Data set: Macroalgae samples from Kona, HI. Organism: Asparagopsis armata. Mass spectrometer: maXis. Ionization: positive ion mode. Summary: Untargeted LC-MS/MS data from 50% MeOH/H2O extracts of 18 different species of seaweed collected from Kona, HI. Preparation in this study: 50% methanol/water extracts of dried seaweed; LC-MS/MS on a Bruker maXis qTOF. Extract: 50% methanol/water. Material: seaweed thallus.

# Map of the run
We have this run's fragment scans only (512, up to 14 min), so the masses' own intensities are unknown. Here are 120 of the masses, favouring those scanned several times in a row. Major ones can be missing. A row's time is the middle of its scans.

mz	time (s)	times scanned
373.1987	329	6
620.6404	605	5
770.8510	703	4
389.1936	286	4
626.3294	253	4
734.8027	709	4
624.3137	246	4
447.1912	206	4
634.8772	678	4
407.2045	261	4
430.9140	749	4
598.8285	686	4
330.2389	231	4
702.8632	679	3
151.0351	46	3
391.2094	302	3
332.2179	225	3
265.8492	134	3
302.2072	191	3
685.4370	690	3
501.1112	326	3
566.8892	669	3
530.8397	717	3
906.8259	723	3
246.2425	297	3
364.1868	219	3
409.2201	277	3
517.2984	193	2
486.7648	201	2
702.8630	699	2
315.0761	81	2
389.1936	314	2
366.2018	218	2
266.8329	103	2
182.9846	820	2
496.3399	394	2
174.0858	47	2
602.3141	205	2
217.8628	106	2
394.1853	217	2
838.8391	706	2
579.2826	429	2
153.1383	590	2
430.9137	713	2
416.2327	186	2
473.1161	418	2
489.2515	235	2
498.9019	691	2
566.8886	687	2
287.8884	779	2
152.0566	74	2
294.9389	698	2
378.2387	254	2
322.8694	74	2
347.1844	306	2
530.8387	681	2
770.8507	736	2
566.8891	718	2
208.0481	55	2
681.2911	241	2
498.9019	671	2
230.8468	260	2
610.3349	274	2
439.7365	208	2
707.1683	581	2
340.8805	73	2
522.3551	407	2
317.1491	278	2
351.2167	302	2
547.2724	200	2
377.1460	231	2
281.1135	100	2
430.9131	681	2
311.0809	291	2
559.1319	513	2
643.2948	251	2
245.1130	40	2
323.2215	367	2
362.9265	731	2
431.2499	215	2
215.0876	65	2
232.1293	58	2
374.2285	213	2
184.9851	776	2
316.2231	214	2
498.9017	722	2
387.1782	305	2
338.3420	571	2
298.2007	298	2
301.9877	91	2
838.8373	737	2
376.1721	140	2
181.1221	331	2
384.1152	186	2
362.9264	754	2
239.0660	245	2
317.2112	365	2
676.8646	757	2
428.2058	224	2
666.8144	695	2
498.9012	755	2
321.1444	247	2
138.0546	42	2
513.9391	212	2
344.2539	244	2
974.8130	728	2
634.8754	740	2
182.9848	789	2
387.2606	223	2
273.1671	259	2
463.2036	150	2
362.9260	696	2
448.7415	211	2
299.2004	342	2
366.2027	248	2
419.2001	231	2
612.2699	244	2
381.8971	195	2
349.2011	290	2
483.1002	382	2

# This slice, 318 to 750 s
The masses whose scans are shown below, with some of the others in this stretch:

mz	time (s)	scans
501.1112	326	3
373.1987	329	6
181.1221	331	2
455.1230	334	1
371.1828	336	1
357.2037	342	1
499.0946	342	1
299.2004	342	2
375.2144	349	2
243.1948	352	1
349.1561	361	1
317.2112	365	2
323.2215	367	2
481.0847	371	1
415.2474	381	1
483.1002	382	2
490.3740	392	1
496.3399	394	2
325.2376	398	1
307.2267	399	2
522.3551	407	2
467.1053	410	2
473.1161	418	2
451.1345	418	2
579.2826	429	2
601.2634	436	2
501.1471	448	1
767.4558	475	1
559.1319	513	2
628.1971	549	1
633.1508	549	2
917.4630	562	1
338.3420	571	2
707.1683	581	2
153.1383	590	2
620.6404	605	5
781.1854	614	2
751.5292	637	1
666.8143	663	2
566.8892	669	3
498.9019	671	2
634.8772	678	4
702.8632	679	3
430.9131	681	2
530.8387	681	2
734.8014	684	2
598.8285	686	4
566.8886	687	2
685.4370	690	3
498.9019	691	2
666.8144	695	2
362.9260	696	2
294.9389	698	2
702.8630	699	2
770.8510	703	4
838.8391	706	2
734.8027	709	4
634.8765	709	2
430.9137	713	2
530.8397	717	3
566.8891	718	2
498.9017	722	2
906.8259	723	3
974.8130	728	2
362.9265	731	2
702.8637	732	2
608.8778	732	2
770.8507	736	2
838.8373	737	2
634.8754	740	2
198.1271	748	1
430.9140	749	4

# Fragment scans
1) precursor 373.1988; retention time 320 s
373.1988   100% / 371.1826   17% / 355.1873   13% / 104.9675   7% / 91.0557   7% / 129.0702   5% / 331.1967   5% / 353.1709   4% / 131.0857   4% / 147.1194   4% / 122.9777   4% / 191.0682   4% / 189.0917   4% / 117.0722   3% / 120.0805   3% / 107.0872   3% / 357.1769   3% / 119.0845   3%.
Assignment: Neutral losses: H2O to 355.1873. By mass alone: 131.0857 C10H11+, 129.0702 C10H9+, 120.0805 C8H10N+. Often a marker: 120.0805 (phenylalanine immonium); isomers are possible.

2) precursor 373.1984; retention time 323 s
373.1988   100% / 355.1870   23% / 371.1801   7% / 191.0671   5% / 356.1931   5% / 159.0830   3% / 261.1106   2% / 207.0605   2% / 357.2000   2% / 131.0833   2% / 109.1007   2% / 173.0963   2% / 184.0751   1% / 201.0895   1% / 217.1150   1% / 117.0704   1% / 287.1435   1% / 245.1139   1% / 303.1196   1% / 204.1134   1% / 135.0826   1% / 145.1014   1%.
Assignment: Ion C20H30NaO5+, likely [M+Na]+ of C20H30O5; structure open. Confidence 0.86.
Fragment ions:
  109.1007: C8H13+
  117.0704: C9H9+
  145.1014: C11H13+
  173.0963: C12H13O+
  191.0671: C9H12NaO3+
  201.0895: C11H14NaO2+
  245.1139: C13H18NaO3+
  261.1106: C13H18NaO4+
  303.1196: C15H20NaO5+
  355.1870: C20H28NaO4+
  373.1988: C20H30NaO5+ precursor

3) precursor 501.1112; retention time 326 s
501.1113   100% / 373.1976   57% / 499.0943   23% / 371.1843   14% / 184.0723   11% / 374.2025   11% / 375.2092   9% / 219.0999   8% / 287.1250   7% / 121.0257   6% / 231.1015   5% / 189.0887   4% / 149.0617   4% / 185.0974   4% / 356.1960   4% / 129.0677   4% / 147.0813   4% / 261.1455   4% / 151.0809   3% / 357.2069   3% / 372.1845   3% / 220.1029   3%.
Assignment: No confident match or formula.

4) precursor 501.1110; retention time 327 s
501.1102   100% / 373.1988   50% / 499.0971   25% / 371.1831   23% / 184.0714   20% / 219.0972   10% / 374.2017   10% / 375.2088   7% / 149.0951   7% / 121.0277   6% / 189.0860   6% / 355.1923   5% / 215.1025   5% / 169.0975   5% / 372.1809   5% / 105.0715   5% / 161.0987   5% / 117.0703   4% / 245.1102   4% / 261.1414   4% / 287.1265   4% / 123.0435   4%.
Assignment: By mass alone: 169.0975 C8H13N2O2+, 117.0703 C9H9+.

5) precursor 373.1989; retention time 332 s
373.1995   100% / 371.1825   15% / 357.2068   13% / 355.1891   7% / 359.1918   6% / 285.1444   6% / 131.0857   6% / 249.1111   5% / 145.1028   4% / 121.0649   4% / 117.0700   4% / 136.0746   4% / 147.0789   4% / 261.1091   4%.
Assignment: Tentative composition C20H30NaO5+.

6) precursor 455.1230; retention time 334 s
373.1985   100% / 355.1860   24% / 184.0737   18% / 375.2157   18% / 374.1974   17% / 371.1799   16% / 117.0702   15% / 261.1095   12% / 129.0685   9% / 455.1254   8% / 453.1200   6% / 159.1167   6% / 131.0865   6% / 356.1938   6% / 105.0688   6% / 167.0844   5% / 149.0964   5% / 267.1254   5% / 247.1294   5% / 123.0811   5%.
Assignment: By mass alone: 159.1167 C12H15+, 149.0964 C10H13O+, 123.0811 C8H11O+, 117.0702 C9H9+.

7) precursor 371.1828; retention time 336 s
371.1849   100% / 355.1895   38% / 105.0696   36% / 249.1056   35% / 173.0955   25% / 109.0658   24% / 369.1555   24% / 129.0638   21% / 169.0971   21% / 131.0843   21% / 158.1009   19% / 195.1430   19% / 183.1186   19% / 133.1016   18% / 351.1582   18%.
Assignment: Tentative composition C20H28NaO5+.

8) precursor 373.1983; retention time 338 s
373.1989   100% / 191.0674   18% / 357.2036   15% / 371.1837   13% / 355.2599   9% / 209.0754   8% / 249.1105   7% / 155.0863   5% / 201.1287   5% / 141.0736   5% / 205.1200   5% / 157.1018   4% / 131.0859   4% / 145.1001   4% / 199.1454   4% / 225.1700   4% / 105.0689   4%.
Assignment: Ion formula C20H30NaO5+; adduct and structure open.

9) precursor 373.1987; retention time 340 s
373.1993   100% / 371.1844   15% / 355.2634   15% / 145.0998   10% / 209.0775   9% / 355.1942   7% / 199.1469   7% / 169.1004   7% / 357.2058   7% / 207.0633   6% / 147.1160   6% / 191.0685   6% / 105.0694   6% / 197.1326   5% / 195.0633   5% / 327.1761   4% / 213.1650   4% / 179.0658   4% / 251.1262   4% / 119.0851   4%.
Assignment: Ion formula C20H30NaO5+; adduct and structure open.

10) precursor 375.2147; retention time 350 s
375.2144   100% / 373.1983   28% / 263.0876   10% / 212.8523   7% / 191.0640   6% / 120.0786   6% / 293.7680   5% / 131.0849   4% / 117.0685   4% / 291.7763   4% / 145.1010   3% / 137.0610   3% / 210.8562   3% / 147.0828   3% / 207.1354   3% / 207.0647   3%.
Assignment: Tentative composition C20H32NaO5+.

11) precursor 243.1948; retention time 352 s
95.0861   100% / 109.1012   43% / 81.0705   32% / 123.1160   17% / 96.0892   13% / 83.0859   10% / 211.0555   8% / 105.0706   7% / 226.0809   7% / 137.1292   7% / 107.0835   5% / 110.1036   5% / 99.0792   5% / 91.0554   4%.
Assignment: Ion C14H27O3+, likely [M+H]+ of C14H26O3; structure open. Confidence 0.83.
Fragment ions:
  81.0705: C6H9+
  83.0859: C6H11+
  95.0861: C7H11+
  105.0706: C8H9+
  109.1012: C8H13+
  123.1160: C9H15+

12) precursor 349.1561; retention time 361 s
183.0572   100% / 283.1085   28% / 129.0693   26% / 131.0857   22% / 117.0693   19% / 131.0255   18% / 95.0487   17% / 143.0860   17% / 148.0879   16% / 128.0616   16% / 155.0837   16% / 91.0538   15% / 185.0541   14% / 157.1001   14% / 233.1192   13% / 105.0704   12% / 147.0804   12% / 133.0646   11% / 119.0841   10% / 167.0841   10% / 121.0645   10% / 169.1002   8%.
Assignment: By mass alone: 143.0860 C11H11+, 131.0857 C10H11+, 129.0693 C10H9+, 117.0693 C9H9+, 105.0704 C8H9+, 91.0538 C7H7+. Often a marker: 91.0538 (benzyl or tropylium); isomers are possible.

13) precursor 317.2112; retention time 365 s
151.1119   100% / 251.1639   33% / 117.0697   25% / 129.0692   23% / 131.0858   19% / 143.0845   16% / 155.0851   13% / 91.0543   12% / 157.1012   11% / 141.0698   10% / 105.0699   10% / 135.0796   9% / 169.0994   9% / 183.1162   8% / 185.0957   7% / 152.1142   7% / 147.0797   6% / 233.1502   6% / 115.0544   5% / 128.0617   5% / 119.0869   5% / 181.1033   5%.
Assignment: Ion formula C20H29O3+; adduct and structure open. Confidence 1.00.
Fragment ions:
  91.0543: C7H7+
  105.0699: C8H9+
  115.0544: C9H7+
  117.0697: C9H9+
  129.0692: C10H9+
  131.0858: C10H11+
  135.0796: C9H11O+
  141.0698: C11H9+
  147.0797: C10H11O+
  151.1119: C10H15O+
  155.0851: C12H11+
  157.1012: C12H13+
  183.1162: C14H15+
  185.0957: C13H13O+
  251.1639: C15H23O3+

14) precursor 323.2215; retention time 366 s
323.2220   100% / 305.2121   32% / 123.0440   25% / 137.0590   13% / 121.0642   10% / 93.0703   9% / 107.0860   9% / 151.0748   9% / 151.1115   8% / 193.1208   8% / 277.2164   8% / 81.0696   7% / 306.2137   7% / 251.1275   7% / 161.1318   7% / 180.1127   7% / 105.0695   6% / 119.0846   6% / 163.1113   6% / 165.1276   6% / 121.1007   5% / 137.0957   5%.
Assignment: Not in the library, but it fragments like 6-Oxocativic acid (CC1=CC(=O)C2C(C)(C)CCCC2(C)C1CCC(C)CC(=O)O) offset by +1.9793 = +O -CH2. Likely C19H30O4, observed as [M+H]+. The link is tentative.
Fragment ions:
  81.0696: C6H9+
  93.0703: C7H9+
  105.0695: C8H9+
  107.0860: C8H11+
  119.0846: C9H11+
  121.0642: C8H9O+
  121.1007: C9H13+
  123.0440: C7H7O2+
  137.0590: C8H9O2+
  137.0957: C9H13O+
  151.0748: C9H11O2+
  151.1115: C10H15O+
  161.1318: C12H17+
  163.1113: C11H15O+
  165.1276: C11H17O+
  277.2164: C18H29O2+
  305.2121: C19H29O3+
  323.2220: C19H31O4+ precursor

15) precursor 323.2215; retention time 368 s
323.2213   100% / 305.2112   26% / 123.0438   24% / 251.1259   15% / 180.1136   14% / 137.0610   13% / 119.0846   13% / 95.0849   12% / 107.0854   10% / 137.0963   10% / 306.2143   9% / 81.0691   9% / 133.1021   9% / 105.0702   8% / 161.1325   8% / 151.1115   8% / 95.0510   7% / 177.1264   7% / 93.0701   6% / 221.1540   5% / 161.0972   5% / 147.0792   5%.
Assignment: Ion C19H31O4+, likely [M+H]+ of C19H30O4; structure open. Confidence 0.82.
Fragment ions:
  81.0691: C6H9+
  93.0701: C7H9+
  95.0849: C7H11+
  105.0702: C8H9+
  107.0854: C8H11+
  119.0846: C9H11+
  123.0438: C7H7O2+
  133.1021: C10H13+
  137.0963: C9H13O+
  151.1115: C10H15O+
  161.1325: C12H17+
  177.1264: C12H17O+
  180.1136: C11H16O2+•
  221.1540: C14H21O2+
  305.2112: C19H29O3+
  323.2213: C19H31O4+ precursor
Ranked candidates for C19H30O4 [M+H]+:
  CC1=C(C(C)(C)C)OC2OC3(C)CCC4C(C)CCC1C24OO3: 9%
  monacolin L acid, CC1C=C2C=CC(C)C(CCC(O)CC(O)CC(=O)O)C2CC1: 4%
  not listed: 87%

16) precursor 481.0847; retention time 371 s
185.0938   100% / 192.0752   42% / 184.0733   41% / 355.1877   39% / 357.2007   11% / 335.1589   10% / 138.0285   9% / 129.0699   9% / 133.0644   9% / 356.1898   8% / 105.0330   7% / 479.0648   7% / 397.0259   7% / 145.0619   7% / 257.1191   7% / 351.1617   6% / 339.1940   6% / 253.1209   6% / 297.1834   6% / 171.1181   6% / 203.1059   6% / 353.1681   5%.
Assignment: By mass alone: 129.0699 C10H9+.

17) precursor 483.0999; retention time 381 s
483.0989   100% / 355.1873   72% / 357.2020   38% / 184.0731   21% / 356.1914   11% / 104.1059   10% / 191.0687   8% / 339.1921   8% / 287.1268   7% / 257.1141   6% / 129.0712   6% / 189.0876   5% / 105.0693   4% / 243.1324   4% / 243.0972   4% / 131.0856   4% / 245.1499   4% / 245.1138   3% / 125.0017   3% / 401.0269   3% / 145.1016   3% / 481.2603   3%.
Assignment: By mass alone: 131.0856 C10H11+, 105.0693 C8H9+.

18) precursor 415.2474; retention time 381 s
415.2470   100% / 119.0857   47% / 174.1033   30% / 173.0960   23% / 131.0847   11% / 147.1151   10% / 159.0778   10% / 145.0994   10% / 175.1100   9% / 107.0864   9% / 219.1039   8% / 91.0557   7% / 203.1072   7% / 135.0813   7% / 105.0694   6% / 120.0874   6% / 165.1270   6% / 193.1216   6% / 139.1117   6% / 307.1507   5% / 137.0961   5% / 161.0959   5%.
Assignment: Ion formula C25H35O5+; adduct and structure open. Confidence 0.97.
Fragment ions:
  105.0694: C8H9+
  107.0864: C8H11+
  119.0857: C9H11+
  131.0847: C10H11+
  135.0813: C9H11O+
  137.0961: C9H13O+
  139.1117: C9H15O+
  161.0959: C11H13O+
  165.1270: C11H17O+
  173.0960: C12H13O+
  174.1033: C12H14O+•
  193.1216: C12H17O2+
  203.1072: C13H15O2+
  415.2470: C25H35O5+ precursor

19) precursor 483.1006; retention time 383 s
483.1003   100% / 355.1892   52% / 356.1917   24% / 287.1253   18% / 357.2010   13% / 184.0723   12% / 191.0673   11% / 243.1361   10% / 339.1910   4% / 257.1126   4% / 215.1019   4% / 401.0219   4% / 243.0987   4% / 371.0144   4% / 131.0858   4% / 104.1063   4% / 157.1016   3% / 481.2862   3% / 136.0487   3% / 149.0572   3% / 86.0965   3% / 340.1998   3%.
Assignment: By mass alone: 157.1016 C12H13+, 131.0858 C10H11+, 104.1063 C5H14NO+, 86.0965 C5H12N+.

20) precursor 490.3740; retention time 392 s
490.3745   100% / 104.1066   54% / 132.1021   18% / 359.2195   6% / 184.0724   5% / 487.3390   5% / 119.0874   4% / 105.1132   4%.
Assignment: Ranked ion formulas (unconfirmed): C26H52NO7+, score 0.29. By mass alone: 132.1021 C6H14NO2+, 105.1132 C3H13N4+, 104.1066 C5H14NO+. Often a marker: 104.1066 (choline); isomers are possible.

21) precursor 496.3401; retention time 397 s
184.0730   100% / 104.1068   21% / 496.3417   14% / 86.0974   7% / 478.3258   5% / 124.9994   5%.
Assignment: [M+H]+ of LPC 16:0, C24H50NO7P (rule-based lipid annotation).
Fragment ions:
  86.0974: C5H12N+
  104.1068: C5H14NO+
  124.9994: C2H6O4P+
  184.0730: C5H15NO4P+
  496.3417: C24H51NO7P+ precursor

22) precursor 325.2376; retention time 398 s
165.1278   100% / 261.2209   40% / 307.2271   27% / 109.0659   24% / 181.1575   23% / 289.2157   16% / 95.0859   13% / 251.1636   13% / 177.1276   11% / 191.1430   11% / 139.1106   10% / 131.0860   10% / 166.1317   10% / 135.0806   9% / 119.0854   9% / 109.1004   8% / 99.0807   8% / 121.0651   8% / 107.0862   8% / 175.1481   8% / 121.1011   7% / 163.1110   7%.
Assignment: Ion C19H33O4+, likely [M+H]+ of C19H32O4; structure open. Confidence 0.91.
Fragment ions:
  95.0859: C7H11+
  99.0807: C6H11O+
  107.0862: C8H11+
  109.1004: C8H13+
  119.0854: C9H11+
  121.0651: C8H9O+
  121.1011: C9H13+
  131.0860: C10H11+
  135.0806: C9H11O+
  163.1110: C11H15O+
  165.1278: C11H17O+
  175.1481: C13H19+
  177.1276: C12H17O+
  191.1430: C13H19O+
  251.1636: C15H23O3+
  261.2209: C18H29O+
  289.2157: C19H29O2+
  307.2271: C19H31O3+

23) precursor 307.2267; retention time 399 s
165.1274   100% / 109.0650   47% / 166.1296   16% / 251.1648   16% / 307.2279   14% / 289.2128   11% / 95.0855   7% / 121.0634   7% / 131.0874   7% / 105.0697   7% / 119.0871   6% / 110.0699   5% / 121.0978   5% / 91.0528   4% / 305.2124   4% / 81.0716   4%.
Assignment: Elutes with scan 22, and together they fit one molecule, C19H32O4, as [M+H]+ there and [M+H-H2O]+ here. That would make the ion C19H31O3+.
Fragment ions:
  95.0855: C7H11+
  105.0697: C8H9+
  109.0650: C7H9O+
  165.1274: C11H17O+
  251.1648: C15H23O3+
  307.2279: C19H31O3+ precursor
Ranked candidates for C19H30O3 [M+H]+:
  9-(3-methyl-5-pentylfuran-2-yl)non-8-enoic acid, CCCCCc1cc(C)c(C=CCCCCCCC(=O)O)o1: 44%
  not listed: 56%

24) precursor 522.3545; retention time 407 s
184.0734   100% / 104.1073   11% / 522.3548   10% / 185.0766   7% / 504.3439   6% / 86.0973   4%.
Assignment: Fragments are those of a lysophosphatidylcholine. Mass fits LPC 18:1, C26H52NO7P, as [M+H]+. Double-bond position and branching are not determined.
Fragment ions:
  86.0973: C5H12N+
  104.1073: C5H14NO+
  184.0734: C5H15NO4P+
  504.3439: C26H51NO6P+
  522.3548: C26H53NO7P+ precursor

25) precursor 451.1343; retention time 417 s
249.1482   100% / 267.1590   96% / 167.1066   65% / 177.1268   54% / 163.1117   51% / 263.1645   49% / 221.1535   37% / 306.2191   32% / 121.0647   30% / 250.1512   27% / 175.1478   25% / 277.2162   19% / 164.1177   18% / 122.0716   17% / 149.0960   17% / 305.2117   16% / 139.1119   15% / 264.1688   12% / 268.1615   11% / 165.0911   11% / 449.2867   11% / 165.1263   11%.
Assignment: By mass alone: 163.1117 C11H15O+, 149.0960 C10H13O+, 139.1119 C9H15O+, 121.0647 C8H9O+.

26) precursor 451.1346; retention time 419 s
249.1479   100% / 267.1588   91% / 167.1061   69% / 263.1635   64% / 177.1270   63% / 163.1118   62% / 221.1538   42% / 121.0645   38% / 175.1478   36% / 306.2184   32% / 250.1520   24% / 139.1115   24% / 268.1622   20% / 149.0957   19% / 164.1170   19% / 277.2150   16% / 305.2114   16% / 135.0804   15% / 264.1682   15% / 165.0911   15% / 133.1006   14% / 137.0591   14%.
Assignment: By mass alone: 163.1118 C11H15O+, 135.0804 C9H11O+, 133.1006 C10H13+.

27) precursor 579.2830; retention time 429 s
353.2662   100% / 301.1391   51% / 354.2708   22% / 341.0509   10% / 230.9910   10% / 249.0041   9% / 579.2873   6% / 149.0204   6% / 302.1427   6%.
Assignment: Ion formula C25H48NaO11S+; adduct and structure open. Confidence 0.98. Likely class: Glycerolipids. This scan alone may not settle the call.
Fragment ions:
  341.0509: C9H18NaO10S+
  353.2662: C19H38NaO4+
  579.2873: C25H48NaO11S+ precursor

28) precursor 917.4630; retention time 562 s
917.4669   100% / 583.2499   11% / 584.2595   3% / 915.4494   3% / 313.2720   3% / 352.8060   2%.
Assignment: Tentative composition C46H66N6NaO12+. Confidence 0.51.
Fragment ions:
  313.2720: C15H33N6O+
  917.4669: C46H66N6NaO12+ precursor

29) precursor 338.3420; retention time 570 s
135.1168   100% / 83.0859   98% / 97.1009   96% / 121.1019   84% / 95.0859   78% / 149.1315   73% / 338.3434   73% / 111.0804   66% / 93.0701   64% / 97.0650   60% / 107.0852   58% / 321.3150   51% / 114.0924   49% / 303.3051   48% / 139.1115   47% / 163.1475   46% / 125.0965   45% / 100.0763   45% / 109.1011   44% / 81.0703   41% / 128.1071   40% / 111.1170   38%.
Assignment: Ion C22H44NO+, likely [M+H]+ of C22H43NO; structure open. Confidence 0.96.
Fragment ions:
  81.0703: C6H9+
  83.0859: C6H11+
  93.0701: C7H9+
  95.0859: C7H11+
  97.0650: C6H9O+
  97.1009: C7H13+
  100.0763: C5H10NO+
  107.0852: C8H11+
  109.1011: C8H13+
  111.0804: C7H11O+
  111.1170: C8H15+
  121.1019: C9H13+
  125.0965: C8H13O+
  128.1071: C7H14NO+
  135.1168: C10H15+
  139.1115: C9H15O+
  149.1315: C11H17+
  163.1475: C12H19+
  303.3051: C22H39+
  321.3150: C22H41O+
  338.3434: C22H44NO+ precursor

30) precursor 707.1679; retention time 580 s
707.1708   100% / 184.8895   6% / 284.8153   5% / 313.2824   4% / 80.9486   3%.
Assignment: Likely siloxane background ion. This scan alone may not settle the call. Confidence 0.93.

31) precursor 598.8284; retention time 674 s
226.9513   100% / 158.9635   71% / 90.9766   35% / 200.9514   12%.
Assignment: Likely inorganic or metal-containing ion. Confidence 0.80.

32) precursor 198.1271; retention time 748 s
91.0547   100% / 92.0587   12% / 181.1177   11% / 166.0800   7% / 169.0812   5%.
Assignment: Ion formula C14H16N+; adduct and structure open. Confidence 0.96.
Fragment ions:
  91.0547: C7H7+

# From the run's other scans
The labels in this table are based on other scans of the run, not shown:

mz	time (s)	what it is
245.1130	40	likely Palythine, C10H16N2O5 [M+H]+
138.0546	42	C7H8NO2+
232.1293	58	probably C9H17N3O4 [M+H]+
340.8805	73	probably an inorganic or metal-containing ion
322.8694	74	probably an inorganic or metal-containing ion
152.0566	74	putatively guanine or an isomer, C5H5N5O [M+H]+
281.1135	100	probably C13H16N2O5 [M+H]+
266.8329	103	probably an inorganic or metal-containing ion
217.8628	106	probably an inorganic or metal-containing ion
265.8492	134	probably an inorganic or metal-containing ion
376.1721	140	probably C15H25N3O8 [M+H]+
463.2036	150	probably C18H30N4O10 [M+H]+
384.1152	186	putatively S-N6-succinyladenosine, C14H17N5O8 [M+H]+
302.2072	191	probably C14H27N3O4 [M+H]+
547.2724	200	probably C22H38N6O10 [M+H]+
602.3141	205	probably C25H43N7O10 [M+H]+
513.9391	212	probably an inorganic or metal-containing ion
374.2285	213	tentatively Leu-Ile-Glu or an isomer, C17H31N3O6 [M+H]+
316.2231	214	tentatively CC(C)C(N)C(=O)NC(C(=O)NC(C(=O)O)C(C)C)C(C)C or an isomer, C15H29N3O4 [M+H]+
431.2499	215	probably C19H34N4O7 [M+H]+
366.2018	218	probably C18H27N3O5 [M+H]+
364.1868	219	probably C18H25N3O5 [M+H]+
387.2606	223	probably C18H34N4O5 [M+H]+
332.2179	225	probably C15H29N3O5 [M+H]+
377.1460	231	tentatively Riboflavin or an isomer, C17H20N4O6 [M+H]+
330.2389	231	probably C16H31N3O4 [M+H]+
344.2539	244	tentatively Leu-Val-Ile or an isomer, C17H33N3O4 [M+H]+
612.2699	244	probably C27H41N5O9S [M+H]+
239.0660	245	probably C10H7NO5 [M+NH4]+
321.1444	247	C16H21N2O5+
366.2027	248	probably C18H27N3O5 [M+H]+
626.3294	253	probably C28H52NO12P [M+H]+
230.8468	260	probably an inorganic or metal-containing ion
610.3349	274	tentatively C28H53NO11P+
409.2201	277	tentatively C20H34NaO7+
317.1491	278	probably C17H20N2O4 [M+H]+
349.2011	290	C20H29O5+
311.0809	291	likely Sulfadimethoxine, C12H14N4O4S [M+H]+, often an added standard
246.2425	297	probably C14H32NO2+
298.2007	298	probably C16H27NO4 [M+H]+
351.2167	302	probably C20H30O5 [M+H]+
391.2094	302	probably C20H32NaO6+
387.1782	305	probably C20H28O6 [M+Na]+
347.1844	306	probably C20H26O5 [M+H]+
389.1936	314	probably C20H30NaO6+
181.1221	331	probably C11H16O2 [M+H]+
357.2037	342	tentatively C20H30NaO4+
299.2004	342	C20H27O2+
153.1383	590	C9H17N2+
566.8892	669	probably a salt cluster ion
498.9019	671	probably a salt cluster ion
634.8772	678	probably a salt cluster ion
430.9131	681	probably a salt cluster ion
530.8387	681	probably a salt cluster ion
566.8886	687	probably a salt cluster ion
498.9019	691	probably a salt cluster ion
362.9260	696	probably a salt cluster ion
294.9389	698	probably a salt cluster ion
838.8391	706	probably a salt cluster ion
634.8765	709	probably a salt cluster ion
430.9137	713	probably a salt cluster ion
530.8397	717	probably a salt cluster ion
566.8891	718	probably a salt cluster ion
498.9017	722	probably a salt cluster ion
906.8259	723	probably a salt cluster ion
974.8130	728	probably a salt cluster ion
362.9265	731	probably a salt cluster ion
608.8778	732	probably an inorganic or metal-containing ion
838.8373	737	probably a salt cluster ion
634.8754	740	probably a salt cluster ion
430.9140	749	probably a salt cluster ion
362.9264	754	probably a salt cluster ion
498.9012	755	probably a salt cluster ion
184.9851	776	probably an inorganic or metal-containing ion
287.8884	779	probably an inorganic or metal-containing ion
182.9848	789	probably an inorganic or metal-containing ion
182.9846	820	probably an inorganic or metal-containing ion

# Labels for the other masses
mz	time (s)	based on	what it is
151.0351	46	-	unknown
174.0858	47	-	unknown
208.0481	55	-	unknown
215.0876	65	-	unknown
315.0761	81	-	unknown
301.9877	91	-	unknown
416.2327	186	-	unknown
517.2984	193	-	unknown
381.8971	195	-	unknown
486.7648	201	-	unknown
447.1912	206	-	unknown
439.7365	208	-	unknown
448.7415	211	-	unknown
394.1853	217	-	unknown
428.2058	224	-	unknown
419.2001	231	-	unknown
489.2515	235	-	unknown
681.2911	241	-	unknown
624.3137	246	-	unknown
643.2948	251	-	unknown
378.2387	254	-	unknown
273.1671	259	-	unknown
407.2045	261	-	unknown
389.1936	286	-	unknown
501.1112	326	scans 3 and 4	unknown
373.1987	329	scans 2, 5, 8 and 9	probably C20H30O5 [M+Na]+
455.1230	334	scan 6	unknown
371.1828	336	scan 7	tentatively C20H28NaO5+
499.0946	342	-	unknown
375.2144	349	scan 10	tentatively C20H32NaO5+
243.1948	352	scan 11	probably C14H26O3 [M+H]+
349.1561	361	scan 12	unknown
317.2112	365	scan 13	C20H29O3+
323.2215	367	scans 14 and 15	probably C19H30O4 [M+H]+
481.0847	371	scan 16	unknown
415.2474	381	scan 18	C25H35O5+
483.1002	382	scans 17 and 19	unknown
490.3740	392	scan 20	unknown
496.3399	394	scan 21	LPC 16:0, C24H50NO7P [M+H]+
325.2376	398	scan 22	probably C19H32O4 [M+H]+
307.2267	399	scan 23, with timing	probably [M+H-H2O]+ of the molecule that gives 325.2376 (C19H32O4)
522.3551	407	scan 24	LPC 18:1, C26H52NO7P [M+H]+
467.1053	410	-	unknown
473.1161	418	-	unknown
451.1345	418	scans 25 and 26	unknown
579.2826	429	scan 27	probably C25H48NaO11S+
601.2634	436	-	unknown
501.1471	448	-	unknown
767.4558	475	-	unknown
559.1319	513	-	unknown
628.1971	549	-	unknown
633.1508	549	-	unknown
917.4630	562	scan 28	tentatively C46H66N6NaO12+
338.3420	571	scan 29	probably C22H43NO [M+H]+
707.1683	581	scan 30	probably a siloxane background ion
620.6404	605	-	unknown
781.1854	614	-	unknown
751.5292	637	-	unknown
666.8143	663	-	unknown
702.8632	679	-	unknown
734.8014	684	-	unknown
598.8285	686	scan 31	probably an inorganic or metal-containing ion
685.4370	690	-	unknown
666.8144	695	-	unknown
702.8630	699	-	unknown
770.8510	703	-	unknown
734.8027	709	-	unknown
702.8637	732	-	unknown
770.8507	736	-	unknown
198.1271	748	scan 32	C14H16N+
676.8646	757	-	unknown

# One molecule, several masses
- At 398 s, 2 masses probably come from one molecule, C19H32O4: 325.2376 [M+H]+ and 307.2267 [M+H-H2O]+.